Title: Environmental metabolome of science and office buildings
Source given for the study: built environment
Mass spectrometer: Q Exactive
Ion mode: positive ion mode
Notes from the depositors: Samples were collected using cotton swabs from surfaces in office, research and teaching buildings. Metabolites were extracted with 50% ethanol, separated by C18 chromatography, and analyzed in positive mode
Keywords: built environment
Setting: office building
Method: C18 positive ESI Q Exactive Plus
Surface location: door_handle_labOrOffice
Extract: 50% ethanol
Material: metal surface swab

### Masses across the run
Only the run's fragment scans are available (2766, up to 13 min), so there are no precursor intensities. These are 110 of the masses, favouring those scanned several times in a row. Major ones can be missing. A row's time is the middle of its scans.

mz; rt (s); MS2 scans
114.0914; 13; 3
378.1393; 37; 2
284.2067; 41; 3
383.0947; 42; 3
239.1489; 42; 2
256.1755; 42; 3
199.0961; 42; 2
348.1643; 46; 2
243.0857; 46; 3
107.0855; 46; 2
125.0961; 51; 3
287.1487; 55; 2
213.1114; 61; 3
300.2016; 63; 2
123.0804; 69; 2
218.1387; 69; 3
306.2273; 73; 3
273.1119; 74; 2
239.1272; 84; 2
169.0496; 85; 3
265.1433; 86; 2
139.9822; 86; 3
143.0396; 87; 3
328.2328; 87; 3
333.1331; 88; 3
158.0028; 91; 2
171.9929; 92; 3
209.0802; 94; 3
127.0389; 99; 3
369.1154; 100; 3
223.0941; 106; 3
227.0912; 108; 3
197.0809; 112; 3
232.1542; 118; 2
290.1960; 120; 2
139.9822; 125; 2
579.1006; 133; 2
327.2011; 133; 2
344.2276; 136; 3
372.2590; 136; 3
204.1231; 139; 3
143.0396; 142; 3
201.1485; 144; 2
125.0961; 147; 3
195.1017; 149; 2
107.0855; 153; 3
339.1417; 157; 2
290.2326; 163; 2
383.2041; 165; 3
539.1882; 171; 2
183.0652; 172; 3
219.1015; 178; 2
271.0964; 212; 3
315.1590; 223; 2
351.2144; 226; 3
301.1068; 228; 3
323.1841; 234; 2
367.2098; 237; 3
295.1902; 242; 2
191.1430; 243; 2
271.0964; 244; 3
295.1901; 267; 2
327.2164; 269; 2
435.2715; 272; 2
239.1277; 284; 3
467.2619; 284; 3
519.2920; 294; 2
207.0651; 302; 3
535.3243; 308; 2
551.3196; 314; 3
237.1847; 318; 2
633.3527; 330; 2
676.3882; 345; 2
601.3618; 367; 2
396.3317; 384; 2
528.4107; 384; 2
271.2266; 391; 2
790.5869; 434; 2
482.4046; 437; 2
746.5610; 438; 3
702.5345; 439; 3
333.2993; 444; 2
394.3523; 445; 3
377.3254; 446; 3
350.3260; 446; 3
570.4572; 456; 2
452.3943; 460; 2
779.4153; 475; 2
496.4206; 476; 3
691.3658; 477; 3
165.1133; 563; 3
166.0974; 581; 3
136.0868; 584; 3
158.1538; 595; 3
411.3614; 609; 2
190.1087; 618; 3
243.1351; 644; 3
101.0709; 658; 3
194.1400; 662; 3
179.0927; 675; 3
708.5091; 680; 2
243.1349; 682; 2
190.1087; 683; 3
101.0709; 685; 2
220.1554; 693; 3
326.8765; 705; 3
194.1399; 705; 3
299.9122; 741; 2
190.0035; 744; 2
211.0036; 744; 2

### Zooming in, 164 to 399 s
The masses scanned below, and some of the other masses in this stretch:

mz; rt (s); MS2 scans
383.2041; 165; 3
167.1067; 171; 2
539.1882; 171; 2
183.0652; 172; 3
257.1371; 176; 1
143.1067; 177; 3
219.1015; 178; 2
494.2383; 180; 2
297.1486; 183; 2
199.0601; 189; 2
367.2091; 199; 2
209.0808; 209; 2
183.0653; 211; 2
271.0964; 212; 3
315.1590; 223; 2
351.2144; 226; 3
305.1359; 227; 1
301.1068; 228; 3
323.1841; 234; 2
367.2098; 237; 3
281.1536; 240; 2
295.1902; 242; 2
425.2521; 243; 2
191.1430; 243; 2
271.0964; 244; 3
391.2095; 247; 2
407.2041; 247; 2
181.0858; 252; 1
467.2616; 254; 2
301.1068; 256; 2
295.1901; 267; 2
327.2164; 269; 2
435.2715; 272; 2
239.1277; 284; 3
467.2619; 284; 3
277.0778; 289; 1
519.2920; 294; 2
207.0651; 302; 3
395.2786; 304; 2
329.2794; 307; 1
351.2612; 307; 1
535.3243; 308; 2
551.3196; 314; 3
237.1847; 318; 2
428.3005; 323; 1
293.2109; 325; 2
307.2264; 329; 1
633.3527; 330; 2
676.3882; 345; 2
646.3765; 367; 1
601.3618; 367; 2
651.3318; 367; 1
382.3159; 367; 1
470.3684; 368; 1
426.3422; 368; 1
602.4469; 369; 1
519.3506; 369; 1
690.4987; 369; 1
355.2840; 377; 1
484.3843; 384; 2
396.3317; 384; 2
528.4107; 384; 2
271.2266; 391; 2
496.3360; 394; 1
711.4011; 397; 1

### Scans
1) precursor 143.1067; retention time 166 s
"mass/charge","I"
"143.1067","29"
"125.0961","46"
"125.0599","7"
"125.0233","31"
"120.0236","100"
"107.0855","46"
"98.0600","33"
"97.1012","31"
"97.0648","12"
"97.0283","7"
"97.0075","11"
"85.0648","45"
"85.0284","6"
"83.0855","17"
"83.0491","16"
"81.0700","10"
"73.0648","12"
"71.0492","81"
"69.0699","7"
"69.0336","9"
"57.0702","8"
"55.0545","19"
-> Ion formula C8H15O2+; adduct and structure open. (p = 1.00).
Fragment ions: 143.1067 = C8H15O2+ precursor | 125.0961 = C8H13O+ (H2O lost) | 107.0855 = C8H11+ (2 H2O lost) | 97.1012 = C7H13+ (CH2O2 lost) | 97.0648 = C6H9O+ (C2H6O lost) | 85.0648 = C5H9O+ (C3H6O lost) | 85.0284 = C4H5O2+ (C4H10 lost) | 83.0855 = C6H11+ (C2H4O2 lost) | 83.0491 = C5H7O+ (C3H8O lost) | 81.0700 = C6H9+ (C2H6O2 lost) | 73.0648 = C4H9O+ (C4H6O lost) | 71.0492 = C4H7O+ (C4H8O lost) | 69.0699 = C5H9+ (C3H6O2 lost) | 69.0336 = C4H5O+ (C4H10O lost) | 57.0702 = C4H9+ (C4H6O2 lost) | 55.0545 = C4H7+ (C4H8O2 lost)

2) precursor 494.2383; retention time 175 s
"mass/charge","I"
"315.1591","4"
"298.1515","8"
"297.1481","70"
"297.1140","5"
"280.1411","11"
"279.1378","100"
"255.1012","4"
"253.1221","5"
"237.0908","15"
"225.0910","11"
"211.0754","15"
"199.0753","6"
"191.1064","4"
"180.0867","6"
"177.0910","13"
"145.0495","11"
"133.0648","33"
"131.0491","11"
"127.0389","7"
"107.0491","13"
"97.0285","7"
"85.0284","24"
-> C25H36NO9+; most likely C25H32O9 as [M+NH4]+. No structure assigned. (p = 0.96).
Fragment ions: 297.1481 = C19H21O3+ | 253.1221 = C17H17O2+ | 237.0908 = C16H13O2+ | 225.0910 = C15H13O2+ | 211.0754 = C14H11O2+ | 199.0753 = C13H11O2+ | 180.0867 = C6H14NO5+ | 177.0910 = C11H13O2+ | 145.0495 = C6H9O4+ | 133.0648 = C9H9O+ | 131.0491 = C9H7O+ | 127.0389 = C6H7O3+ | 107.0491 = C7H7O+ | 97.0285 = C5H5O2+ | 85.0284 = C4H5O2+

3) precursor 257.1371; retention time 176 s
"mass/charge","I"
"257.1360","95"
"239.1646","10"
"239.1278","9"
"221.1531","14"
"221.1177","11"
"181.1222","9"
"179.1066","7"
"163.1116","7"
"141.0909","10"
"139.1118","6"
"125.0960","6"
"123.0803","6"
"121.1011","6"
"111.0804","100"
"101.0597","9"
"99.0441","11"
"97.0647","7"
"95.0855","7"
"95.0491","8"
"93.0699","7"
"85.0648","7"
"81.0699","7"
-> Neutral losses: C6H10O4 to 111.0804. Fragments with one fitting formula: 163.1116 C11H15O+, 141.0909 C8H13O2+, 139.1118 C9H15O+, 125.0960 C8H13O+, 123.0803 C8H11O+, 121.1011 C9H13+, 111.0804 C7H11O+, 101.0597 C5H9O2+, 99.0441 C5H7O2+, 97.0647 C6H9O+, 95.0855 C7H11+, 95.0491 C6H7O+, 93.0699 C7H9+, 85.0648 C5H9O+, 81.0699 C6H9+. Formula: undetermined. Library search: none.

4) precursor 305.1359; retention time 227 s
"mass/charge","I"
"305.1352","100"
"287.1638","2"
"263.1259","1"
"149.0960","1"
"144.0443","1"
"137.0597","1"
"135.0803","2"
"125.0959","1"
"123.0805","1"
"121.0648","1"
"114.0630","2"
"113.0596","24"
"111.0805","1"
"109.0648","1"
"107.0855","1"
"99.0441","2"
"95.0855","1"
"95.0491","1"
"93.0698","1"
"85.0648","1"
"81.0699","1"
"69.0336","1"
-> C15H22NaO5+; most likely C15H22O5 as [M+Na]+. No structure assigned. (p = 0.90).
Fragment ions: 305.1352 = C15H22NaO5+ precursor | 149.0960 = C10H13O+ | 137.0597 = C8H9O2+ | 135.0803 = C9H11O+ | 123.0805 = C8H11O+ | 113.0596 = C6H9O2+ | 111.0805 = C7H11O+ | 109.0648 = C7H9O+ | 107.0855 = C8H11+ | 99.0441 = C5H7O2+ | 95.0855 = C7H11+ | 95.0491 = C6H7O+ | 85.0648 = C5H9O+ | 81.0699 = C6H9+ | 69.0336 = C4H5O+

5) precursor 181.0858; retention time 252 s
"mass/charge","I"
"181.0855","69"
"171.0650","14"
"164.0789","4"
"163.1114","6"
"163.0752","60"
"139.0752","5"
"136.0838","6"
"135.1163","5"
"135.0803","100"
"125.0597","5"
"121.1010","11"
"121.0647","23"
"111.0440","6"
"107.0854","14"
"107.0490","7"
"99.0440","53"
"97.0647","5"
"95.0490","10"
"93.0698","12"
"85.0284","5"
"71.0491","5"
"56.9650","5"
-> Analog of Phloroglucinol (Oc1cc(O)cc(O)c1); mass difference +54.0470, +C4H6. Ion C10H13O3+, neutral C10H12O3. Treat the relationship as a lead only.
Fragment ions: 181.0855 = C10H13O3+ precursor | 163.0752 = C10H11O2+ (H2O lost) | 135.0803 = C9H11O+ (CH2O2 lost) | 121.0647 = C8H9O+ (C2H4O2 lost) | 107.0854 = C8H11+ (C2H2O3 lost) | 99.0440 = C5H7O2+ (C5H6O lost) | 71.0491 = C4H7O+

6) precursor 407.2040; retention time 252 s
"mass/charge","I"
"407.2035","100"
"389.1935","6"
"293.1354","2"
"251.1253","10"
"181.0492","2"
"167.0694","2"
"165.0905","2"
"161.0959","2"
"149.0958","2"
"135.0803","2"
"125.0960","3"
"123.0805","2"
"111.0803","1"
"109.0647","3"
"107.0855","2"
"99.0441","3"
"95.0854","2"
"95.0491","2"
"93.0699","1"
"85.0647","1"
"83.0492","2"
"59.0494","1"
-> C20H32NaO7+; most likely C20H32O7 as [M+Na]+. No structure assigned. (p = 0.91).
Fragment ions: 407.2035 = C20H32NaO7+ precursor | 389.1935 = C20H30NaO6+ (H2O lost) | 293.1354 = C14H22NaO5+ | 251.1253 = C12H20NaO4+ | 181.0492 = C9H9O4+ | 167.0694 = C9H11O3+ | 165.0905 = C10H13O2+ | 161.0959 = C11H13O+ | 149.0958 = C10H13O+ | 135.0803 = C9H11O+ | 125.0960 = C8H13O+ | 123.0805 = C8H11O+ | 111.0803 = C7H11O+ | 109.0647 = C7H9O+ | 107.0855 = C8H11+ | 99.0441 = C5H7O2+ | 95.0854 = C7H11+ | 95.0491 = C6H7O+ | 93.0699 = C7H9+ | 85.0647 = C5H9O+ | 83.0492 = C5H7O+ | 59.0494 = C3H7O+

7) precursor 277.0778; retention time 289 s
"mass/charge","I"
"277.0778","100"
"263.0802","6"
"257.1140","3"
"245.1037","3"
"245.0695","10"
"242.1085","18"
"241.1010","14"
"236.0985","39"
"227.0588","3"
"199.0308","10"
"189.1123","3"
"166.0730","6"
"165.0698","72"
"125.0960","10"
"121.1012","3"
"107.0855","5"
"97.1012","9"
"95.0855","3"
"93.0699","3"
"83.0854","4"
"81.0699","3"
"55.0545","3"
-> Ion formula C19H14Cl+; adduct and structure open. (p = 0.95).
Fragment ions: 277.0778 = C19H14Cl+ precursor | 242.1085 = C19H14+• | 241.1010 = C19H13+ (HCl lost) | 199.0308 = C13H8Cl+ (C6H6 lost) | 165.0698 = C13H9+ | 55.0545 = C4H7+

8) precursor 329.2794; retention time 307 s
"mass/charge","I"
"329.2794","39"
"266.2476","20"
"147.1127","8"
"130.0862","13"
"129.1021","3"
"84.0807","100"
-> Level 2: Lauroyl Lysine | C18H36N2O3 | [M+H]+ | CCCCCCCCCCCC(=O)NCCCCC(N)C(=O)O Chain isomers are possible. Compound class: Organic acids and derivatives > Carboxylic acids and derivatives.
Fragment ions: 329.2794 = C18H37N2O3+ precursor | 266.2476 = C17H32NO+ (CH5NO2 lost) | 147.1127 = C6H15N2O2+ | 130.0862 = C6H12NO2+ | 129.1021 = C6H13N2O+ | 84.0807 = C5H10N+

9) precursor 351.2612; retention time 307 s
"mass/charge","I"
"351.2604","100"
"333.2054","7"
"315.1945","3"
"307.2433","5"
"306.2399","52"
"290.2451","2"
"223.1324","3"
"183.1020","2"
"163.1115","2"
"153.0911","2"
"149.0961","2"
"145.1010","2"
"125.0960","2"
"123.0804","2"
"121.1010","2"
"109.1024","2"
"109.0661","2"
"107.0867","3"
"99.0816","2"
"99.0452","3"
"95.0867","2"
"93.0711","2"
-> Elutes with scan 8, and the two masses fit one molecule, C18H36N2O3, as [M+H]+ there and [M+Na]+ here. Tentatively Lauroyl Lysine, CCCCCCCCCCCC(=O)NCCCCC(N)C(=O)O or a related isomer (C18H36N2O3, [M+Na]+). (p = 0.60). Class: Carboxylic acids and derivatives. Another ion of the same compound would help confirm this.
Fragment ions: 351.2604 = C18H36N2NaO3+ precursor | 306.2399 = C17H33NNaO2+ (CH3NO lost) | 163.1115 = C11H15O+ | 125.0960 = C8H13O+ | 123.0804 = C8H11O+

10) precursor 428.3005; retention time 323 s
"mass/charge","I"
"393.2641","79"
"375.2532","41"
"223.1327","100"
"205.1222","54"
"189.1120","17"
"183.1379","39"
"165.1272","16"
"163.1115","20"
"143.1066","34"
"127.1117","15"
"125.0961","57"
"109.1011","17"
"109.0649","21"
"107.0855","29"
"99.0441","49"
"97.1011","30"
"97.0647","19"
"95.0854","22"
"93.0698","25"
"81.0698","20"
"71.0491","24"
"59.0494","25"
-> Ion formula probably C23H42NO6+. (p = 0.88).
Fragment ions: 393.2641 = C23H37O5+ (H2O + NH3 lost) | 375.2532 = C23H35O4+ (2 H2O + NH3 lost) | 223.1327 = C13H19O3+ | 205.1222 = C13H17O2+ | 189.1120 = C9H17O4+ | 183.1379 = C11H19O2+ | 165.1272 = C11H17O+ | 163.1115 = C11H15O+ | 143.1066 = C8H15O2+ | 127.1117 = C8H15O+ | 125.0961 = C8H13O+ | 109.1011 = C8H13+ | 109.0649 = C7H9O+ | 107.0855 = C8H11+ | 99.0441 = C5H7O2+ | 97.1011 = C7H13+ | 97.0647 = C6H9O+ | 95.0854 = C7H11+ | 93.0698 = C7H9+ | 81.0698 = C6H9+ | 71.0491 = C4H7O+ | 59.0494 = C3H7O+

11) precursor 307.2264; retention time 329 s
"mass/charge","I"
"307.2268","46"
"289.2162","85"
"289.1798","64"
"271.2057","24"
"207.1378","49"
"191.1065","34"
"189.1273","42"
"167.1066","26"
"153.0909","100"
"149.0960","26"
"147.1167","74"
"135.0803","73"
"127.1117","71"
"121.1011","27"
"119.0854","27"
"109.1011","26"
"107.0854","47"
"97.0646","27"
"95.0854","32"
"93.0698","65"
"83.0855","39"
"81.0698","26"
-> Ion formula C19H31O3+; adduct and structure open. (p = 1.00).
Fragment ions: 307.2268 = C19H31O3+ precursor | 289.2162 = C19H29O2+ (H2O lost) | 271.2057 = C19H27O+ (2 H2O lost) | 207.1378 = C13H19O2+ | 191.1065 = C12H15O2+ | 189.1273 = C13H17O+ | 167.1066 = C10H15O2+ | 153.0909 = C9H13O2+ | 149.0960 = C10H13O+ | 147.1167 = C11H15+ | 135.0803 = C9H11O+ | 127.1117 = C8H15O+ | 121.1011 = C9H13+ | 119.0854 = C9H11+ | 109.1011 = C8H13+ | 107.0854 = C8H11+ | 97.0646 = C6H9O+ | 95.0854 = C7H11+ | 93.0698 = C7H9+ | 83.0855 = C6H11+ | 81.0698 = C6H9+

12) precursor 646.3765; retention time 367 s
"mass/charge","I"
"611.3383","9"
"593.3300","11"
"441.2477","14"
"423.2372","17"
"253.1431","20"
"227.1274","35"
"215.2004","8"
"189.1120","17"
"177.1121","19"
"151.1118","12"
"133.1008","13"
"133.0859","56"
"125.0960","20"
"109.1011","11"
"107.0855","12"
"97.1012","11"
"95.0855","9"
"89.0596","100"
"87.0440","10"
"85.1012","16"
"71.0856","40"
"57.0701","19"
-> Ion formula probably C32H56NO12+. Another ion of the same compound would help confirm this. (p = 0.54).
Fragment ions: 593.3300 = C32H49O10+ (2 H2O + NH3 lost) | 441.2477 = C23H37O8+ | 423.2372 = C23H35O7+ | 253.1431 = C14H21O4+ | 227.1274 = C12H19O4+ | 215.2004 = C13H27O2+ | 189.1120 = C9H17O4+ | 177.1121 = C8H17O4+ | 151.1118 = C10H15O+ | 133.1008 = C10H13+ | 133.0859 = C6H13O3+ | 125.0960 = C8H13O+ | 109.1011 = C8H13+ | 107.0855 = C8H11+ | 97.1012 = C7H13+ | 95.0855 = C7H11+ | 89.0596 = C4H9O2+ | 87.0440 = C4H7O2+ | 85.1012 = C6H13+ | 71.0856 = C5H11+ | 57.0701 = C4H9+

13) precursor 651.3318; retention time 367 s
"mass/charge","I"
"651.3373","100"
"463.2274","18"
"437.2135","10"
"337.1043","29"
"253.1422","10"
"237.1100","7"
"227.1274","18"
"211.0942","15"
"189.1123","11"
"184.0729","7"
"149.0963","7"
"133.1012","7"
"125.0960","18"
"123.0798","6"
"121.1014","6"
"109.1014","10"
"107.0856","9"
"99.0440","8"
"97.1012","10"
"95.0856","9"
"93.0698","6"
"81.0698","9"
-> Ion formula probably C32H52NaO12+. Another ion of the same compound would help confirm this. (p = 0.57).
Fragment ions: 651.3373 = C32H52NaO12+ precursor | 437.2135 = C21H34NaO8+ | 237.1100 = C11H18NaO4+ | 227.1274 = C12H19O4+ | 211.0942 = C9H16NaO4+ | 189.1123 = C9H17O4+ | 149.0963 = C10H13O+ | 133.1012 = C10H13+ | 125.0960 = C8H13O+ | 123.0798 = C8H11O+ | 121.1014 = C9H13+ | 109.1014 = C8H13+ | 107.0856 = C8H11+ | 99.0440 = C5H7O2+ | 97.1012 = C7H13+ | 95.0856 = C7H11+ | 93.0698 = C7H9+ | 81.0698 = C6H9+

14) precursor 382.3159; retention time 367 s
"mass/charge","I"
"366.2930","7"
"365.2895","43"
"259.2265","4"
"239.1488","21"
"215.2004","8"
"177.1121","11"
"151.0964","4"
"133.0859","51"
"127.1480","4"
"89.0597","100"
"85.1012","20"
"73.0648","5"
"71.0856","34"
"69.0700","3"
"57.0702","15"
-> Tentatively 3,6,9,12,15-Pentaoxatetracosan-1-ol, CCCCCCCCCOCCOCCOCCOCCOCCO or a related isomer (C19H40O6, [M+NH4]+). (p = 0.51). Class: Organooxygen compounds.
Candidates for C19H40O6 [M+NH4]+, with the chance of each: 3,6,9,12,15-Pentaoxatetracosan-1-ol, CCCCCCCCCOCCOCCOCCOCCOCCO 0.37 | CCC(C)CCCCCOCCOCCOCCOCCOCCO 0.07 | CCCCCCC(C)COCCOCCOCCOCCOCCO 0.07 | CCCC(C)CCCCOCCOCCOCCOCCOCCO 0.05 | CCCCCC(C)CCOCCOCCOCCOCCOCCO 0.05 | other 0.39
Fragment ions: 365.2895 = C19H41O6+ (NH3 lost) | 239.1488 = C10H23O6+ | 177.1121 = C8H17O4+ | 133.0859 = C6H13O3+ | 89.0597 = C4H9O2+ | 85.1012 = C6H13+ | 73.0648 = C4H9O+ | 71.0856 = C5H11+ | 57.0702 = C4H9+

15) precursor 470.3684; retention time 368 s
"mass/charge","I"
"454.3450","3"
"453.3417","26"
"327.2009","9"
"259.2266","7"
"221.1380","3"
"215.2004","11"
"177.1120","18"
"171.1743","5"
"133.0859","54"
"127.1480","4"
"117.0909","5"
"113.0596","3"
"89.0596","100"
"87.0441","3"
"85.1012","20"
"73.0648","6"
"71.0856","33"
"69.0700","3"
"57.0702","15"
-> Tentatively CCCCCCCCCOCCOCCOCCOCCOCCOCCOCCO (C23H48O8, [M+NH4]+). (p = 0.61). Class: Organooxygen compounds.
Candidates for C23H48O8 [M+NH4]+, with the chance of each: CCCCCCCCCOCCOCCOCCOCCOCCOCCOCCO 0.61 | other 0.39
Fragment ions: 453.3417 = C23H49O8+ (NH3 lost) | 327.2009 = C14H31O8+ | 215.2004 = C13H27O2+ | 177.1120 = C8H17O4+ | 171.1743 = C11H23O+ | 133.0859 = C6H13O3+ | 127.1480 = C9H19+ | 117.0909 = C6H13O2+ | 89.0596 = C4H9O2+ | 85.1012 = C6H13+ | 73.0648 = C4H9O+ | 71.0856 = C5H11+ | 57.0702 = C4H9+

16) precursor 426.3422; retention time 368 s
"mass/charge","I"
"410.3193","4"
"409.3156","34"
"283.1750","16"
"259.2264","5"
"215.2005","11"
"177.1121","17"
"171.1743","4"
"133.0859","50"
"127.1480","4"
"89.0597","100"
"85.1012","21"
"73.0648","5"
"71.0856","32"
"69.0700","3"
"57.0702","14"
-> Tentatively CCCCCCCCCOCCOCCOCCOCCOCCOCCO (C21H44O7, [M+NH4]+). (p = 0.64). Class: Organooxygen compounds.
Candidates for C21H44O7 [M+NH4]+, with the chance of each: CCCCCCCCCOCCOCCOCCOCCOCCOCCO 0.64 | other 0.36
Fragment ions: 409.3156 = C21H45O7+ (NH3 lost) | 283.1750 = C12H27O7+ | 215.2005 = C13H27O2+ | 177.1121 = C8H17O4+ | 171.1743 = C11H23O+ | 133.0859 = C6H13O3+ | 89.0597 = C4H9O2+ | 85.1012 = C6H13+ | 73.0648 = C4H9O+ | 71.0856 = C5H11+ | 57.0702 = C4H9+

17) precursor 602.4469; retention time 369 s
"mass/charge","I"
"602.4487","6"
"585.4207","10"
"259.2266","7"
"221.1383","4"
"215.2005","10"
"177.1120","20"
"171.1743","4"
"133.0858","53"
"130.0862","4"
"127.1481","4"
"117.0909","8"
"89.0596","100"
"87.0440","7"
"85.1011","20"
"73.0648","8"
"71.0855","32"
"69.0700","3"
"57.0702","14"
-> Tentatively CCCCCCCCCOCCOCCOCCOCCOCCOCCOCCOCCOCCOCCO (C29H60O11, [M+NH4]+). (p = 0.60). Class: Organooxygen compounds.
Candidates for C29H60O11 [M+NH4]+, with the chance of each: CCCCCCCCCOCCOCCOCCOCCOCCOCCOCCOCCOCCOCCO 0.60 | other 0.40
Fragment ions: 602.4487 = C29H64NO11+ precursor | 585.4207 = C29H61O11+ (NH3 lost) | 259.2266 = C15H31O3+ | 221.1383 = C10H21O5+ | 215.2005 = C13H27O2+ | 177.1120 = C8H17O4+ | 171.1743 = C11H23O+ | 133.0858 = C6H13O3+ | 127.1481 = C9H19+ | 117.0909 = C6H13O2+ | 89.0596 = C4H9O2+ | 87.0440 = C4H7O2+ | 85.1011 = C6H13+ | 73.0648 = C4H9O+ | 71.0855 = C5H11+ | 57.0702 = C4H9+

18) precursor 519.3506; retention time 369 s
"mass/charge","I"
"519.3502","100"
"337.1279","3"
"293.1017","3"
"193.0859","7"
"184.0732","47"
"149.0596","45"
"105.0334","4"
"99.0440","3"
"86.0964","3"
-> Fragments with one fitting formula: 99.0440 C5H7O2+, 86.0964 C5H12N+. Formula: undetermined. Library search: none.

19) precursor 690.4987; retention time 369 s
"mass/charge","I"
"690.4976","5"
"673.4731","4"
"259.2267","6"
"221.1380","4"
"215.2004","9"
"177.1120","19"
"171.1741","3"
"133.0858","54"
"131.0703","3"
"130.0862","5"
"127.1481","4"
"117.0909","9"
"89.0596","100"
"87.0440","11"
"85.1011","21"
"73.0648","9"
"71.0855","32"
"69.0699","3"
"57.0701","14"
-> Tentatively CCCCCCCCCOCCOCCOCCOCCOCCOCCOCCOCCOCCOCCOCCOCCO (C33H68O13, [M+NH4]+). (p = 0.53). Class: Organooxygen compounds.
Candidates for C33H68O13 [M+NH4]+, with the chance of each: CCCCCCCCCOCCOCCOCCOCCOCCOCCOCCOCCOCCOCCOCCOCCO 0.53 | other 0.47
Fragment ions: 690.4976 = C33H72NO13+ precursor | 673.4731 = C33H69O13+ (NH3 lost) | 259.2267 = C15H31O3+ | 215.2004 = C13H27O2+ | 177.1120 = C8H17O4+ | 133.0858 = C6H13O3+ | 127.1481 = C9H19+ | 117.0909 = C6H13O2+ | 89.0596 = C4H9O2+ | 87.0440 = C4H7O2+ | 85.1011 = C6H13+ | 73.0648 = C4H9O+ | 71.0855 = C5H11+ | 57.0701 = C4H9+

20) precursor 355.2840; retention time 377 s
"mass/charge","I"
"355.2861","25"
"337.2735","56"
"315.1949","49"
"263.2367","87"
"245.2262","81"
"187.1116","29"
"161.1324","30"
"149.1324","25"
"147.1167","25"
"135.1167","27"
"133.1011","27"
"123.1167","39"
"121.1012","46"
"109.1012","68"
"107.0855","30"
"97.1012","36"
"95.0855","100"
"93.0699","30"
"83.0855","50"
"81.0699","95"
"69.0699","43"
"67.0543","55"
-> Ion formula C21H39O4+; adduct and structure open. May be an in-source fragment. (p = 1.00).
Fragment ions: 355.2861 = C21H39O4+ precursor | 337.2735 = C21H37O3+ (H2O lost) | 263.2367 = C18H31O+ (C3H8O3 lost) | 245.2262 = C18H29+ | 187.1116 = C13H15O+ | 161.1324 = C12H17+ | 149.1324 = C11H17+ | 147.1167 = C11H15+ | 135.1167 = C10H15+ | 133.1011 = C10H13+ | 123.1167 = C9H15+ | 121.1012 = C9H13+ | 109.1012 = C8H13+ | 107.0855 = C8H11+ | 97.1012 = C7H13+ | 95.0855 = C7H11+ | 93.0699 = C7H9+ | 83.0855 = C6H11+ | 81.0699 = C6H9+ | 69.0699 = C5H9+ | 67.0543 = C5H7+

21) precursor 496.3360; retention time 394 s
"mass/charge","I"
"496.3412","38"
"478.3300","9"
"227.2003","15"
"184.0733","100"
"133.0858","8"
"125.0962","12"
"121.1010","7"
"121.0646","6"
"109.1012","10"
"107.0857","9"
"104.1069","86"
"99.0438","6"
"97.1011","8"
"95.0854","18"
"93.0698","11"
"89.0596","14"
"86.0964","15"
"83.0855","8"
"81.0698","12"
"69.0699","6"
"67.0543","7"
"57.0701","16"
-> Fragments with one fitting formula: 133.0858 C6H13O3+, 125.0962 C8H13O+, 121.1010 C9H13+, 121.0646 C8H9O+, 109.1012 C8H13+, 107.0857 C8H11+, 104.1069 C5H14NO+, 99.0438 C5H7O2+, 97.1011 C7H13+, 95.0854 C7H11+, 93.0698 C7H9+, 89.0596 C4H9O2+, 86.0964 C5H12N+, 83.0855 C6H11+, 81.0698 C6H9+, 69.0699 C5H9+, 67.0543 C5H7+, 57.0701 C4H9+. Formula: undetermined. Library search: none.

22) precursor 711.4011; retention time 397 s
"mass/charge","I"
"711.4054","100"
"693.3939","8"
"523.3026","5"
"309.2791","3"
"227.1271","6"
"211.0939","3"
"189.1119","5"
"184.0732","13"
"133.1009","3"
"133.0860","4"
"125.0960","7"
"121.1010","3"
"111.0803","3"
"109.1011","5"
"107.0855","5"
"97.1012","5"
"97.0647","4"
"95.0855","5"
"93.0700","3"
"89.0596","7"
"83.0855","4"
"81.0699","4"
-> Fragments with one fitting formula: 133.1009 C10H13+, 133.0860 C6H13O3+, 125.0960 C8H13O+, 121.1010 C9H13+, 111.0803 C7H11O+, 109.1011 C8H13+, 107.0855 C8H11+, 97.1012 C7H13+, 97.0647 C6H9O+, 95.0855 C7H11+, 93.0700 C7H9+, 89.0596 C4H9O2+, 83.0855 C6H11+, 81.0699 C6H9+. Formula: undetermined. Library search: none.

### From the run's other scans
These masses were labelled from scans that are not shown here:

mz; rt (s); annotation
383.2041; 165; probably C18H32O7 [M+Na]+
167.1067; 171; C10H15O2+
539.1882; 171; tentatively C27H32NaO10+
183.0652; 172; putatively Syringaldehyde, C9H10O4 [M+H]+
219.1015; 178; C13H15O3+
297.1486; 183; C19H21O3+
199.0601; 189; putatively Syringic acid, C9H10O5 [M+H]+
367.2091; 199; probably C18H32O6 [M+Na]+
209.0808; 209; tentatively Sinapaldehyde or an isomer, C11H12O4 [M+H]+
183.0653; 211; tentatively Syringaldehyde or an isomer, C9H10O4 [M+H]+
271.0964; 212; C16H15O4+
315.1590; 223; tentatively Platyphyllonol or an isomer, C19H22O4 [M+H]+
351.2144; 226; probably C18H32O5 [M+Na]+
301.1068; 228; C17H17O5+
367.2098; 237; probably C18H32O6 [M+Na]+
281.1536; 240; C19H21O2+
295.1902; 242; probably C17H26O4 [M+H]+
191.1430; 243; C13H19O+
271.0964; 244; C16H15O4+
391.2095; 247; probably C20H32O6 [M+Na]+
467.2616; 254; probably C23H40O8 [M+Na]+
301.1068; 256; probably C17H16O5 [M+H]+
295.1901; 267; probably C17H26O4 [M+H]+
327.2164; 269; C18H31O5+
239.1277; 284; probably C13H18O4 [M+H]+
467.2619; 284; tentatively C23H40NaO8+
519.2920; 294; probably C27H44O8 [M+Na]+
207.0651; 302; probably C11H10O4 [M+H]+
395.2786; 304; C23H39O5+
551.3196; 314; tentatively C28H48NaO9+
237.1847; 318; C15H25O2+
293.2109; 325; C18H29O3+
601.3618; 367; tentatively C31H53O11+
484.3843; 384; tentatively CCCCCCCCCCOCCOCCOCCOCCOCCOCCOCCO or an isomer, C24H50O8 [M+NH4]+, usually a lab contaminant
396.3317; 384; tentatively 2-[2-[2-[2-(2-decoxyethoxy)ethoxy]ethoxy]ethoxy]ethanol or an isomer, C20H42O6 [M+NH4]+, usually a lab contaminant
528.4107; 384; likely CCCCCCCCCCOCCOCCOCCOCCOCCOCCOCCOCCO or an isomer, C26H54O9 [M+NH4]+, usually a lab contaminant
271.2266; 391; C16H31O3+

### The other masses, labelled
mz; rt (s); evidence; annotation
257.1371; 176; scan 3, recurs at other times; no label (perhaps background, or a peak's tail)
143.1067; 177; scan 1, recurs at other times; C8H15O2+ (perhaps background, or a peak's tail)
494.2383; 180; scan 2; probably C25H32O9 [M+NH4]+
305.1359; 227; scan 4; probably C15H22O5 [M+Na]+
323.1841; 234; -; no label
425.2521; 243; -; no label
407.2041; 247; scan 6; probably C20H32O7 [M+Na]+
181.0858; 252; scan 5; C10H13O3+
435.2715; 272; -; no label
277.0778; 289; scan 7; C19H14Cl+
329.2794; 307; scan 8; putatively Lauroyl Lysine or an isomer, C18H36N2O3 [M+H]+
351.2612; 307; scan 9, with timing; probably [M+Na]+ of the molecule that gives 329.2794 (putatively Lauroyl Lysine or an isomer)
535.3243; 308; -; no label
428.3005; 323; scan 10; tentatively C23H42NO6+
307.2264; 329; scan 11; C19H31O3+
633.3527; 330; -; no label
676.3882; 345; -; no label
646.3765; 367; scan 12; tentatively C32H56NO12+
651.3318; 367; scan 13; tentatively C32H52NaO12+
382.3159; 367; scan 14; tentatively 3,6,9,12,15-Pentaoxatetracosan-1-ol or an isomer, C19H40O6 [M+NH4]+, usually a lab contaminant
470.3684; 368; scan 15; tentatively CCCCCCCCCOCCOCCOCCOCCOCCOCCOCCO, C23H48O8 [M+NH4]+, usually a lab contaminant
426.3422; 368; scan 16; tentatively CCCCCCCCCOCCOCCOCCOCCOCCOCCO, C21H44O7 [M+NH4]+, usually a lab contaminant
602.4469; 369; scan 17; tentatively CCCCCCCCCOCCOCCOCCOCCOCCOCCOCCOCCOCCOCCO, C29H60O11 [M+NH4]+, usually a lab contaminant
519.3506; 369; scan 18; no label
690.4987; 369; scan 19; tentatively CCCCCCCCCOCCOCCOCCOCCOCCOCCOCCOCCOCCOCCOCCOCCO, C33H68O13 [M+NH4]+, usually a lab contaminant
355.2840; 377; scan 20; C21H39O4+
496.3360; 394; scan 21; no label
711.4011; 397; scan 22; no label

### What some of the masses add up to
- At 307 s, 2 masses probably come from one molecule, putatively Lauroyl Lysine or an isomer (C18H36N2O3): 329.2794 [M+H]+ and 351.2612 [M+Na]+.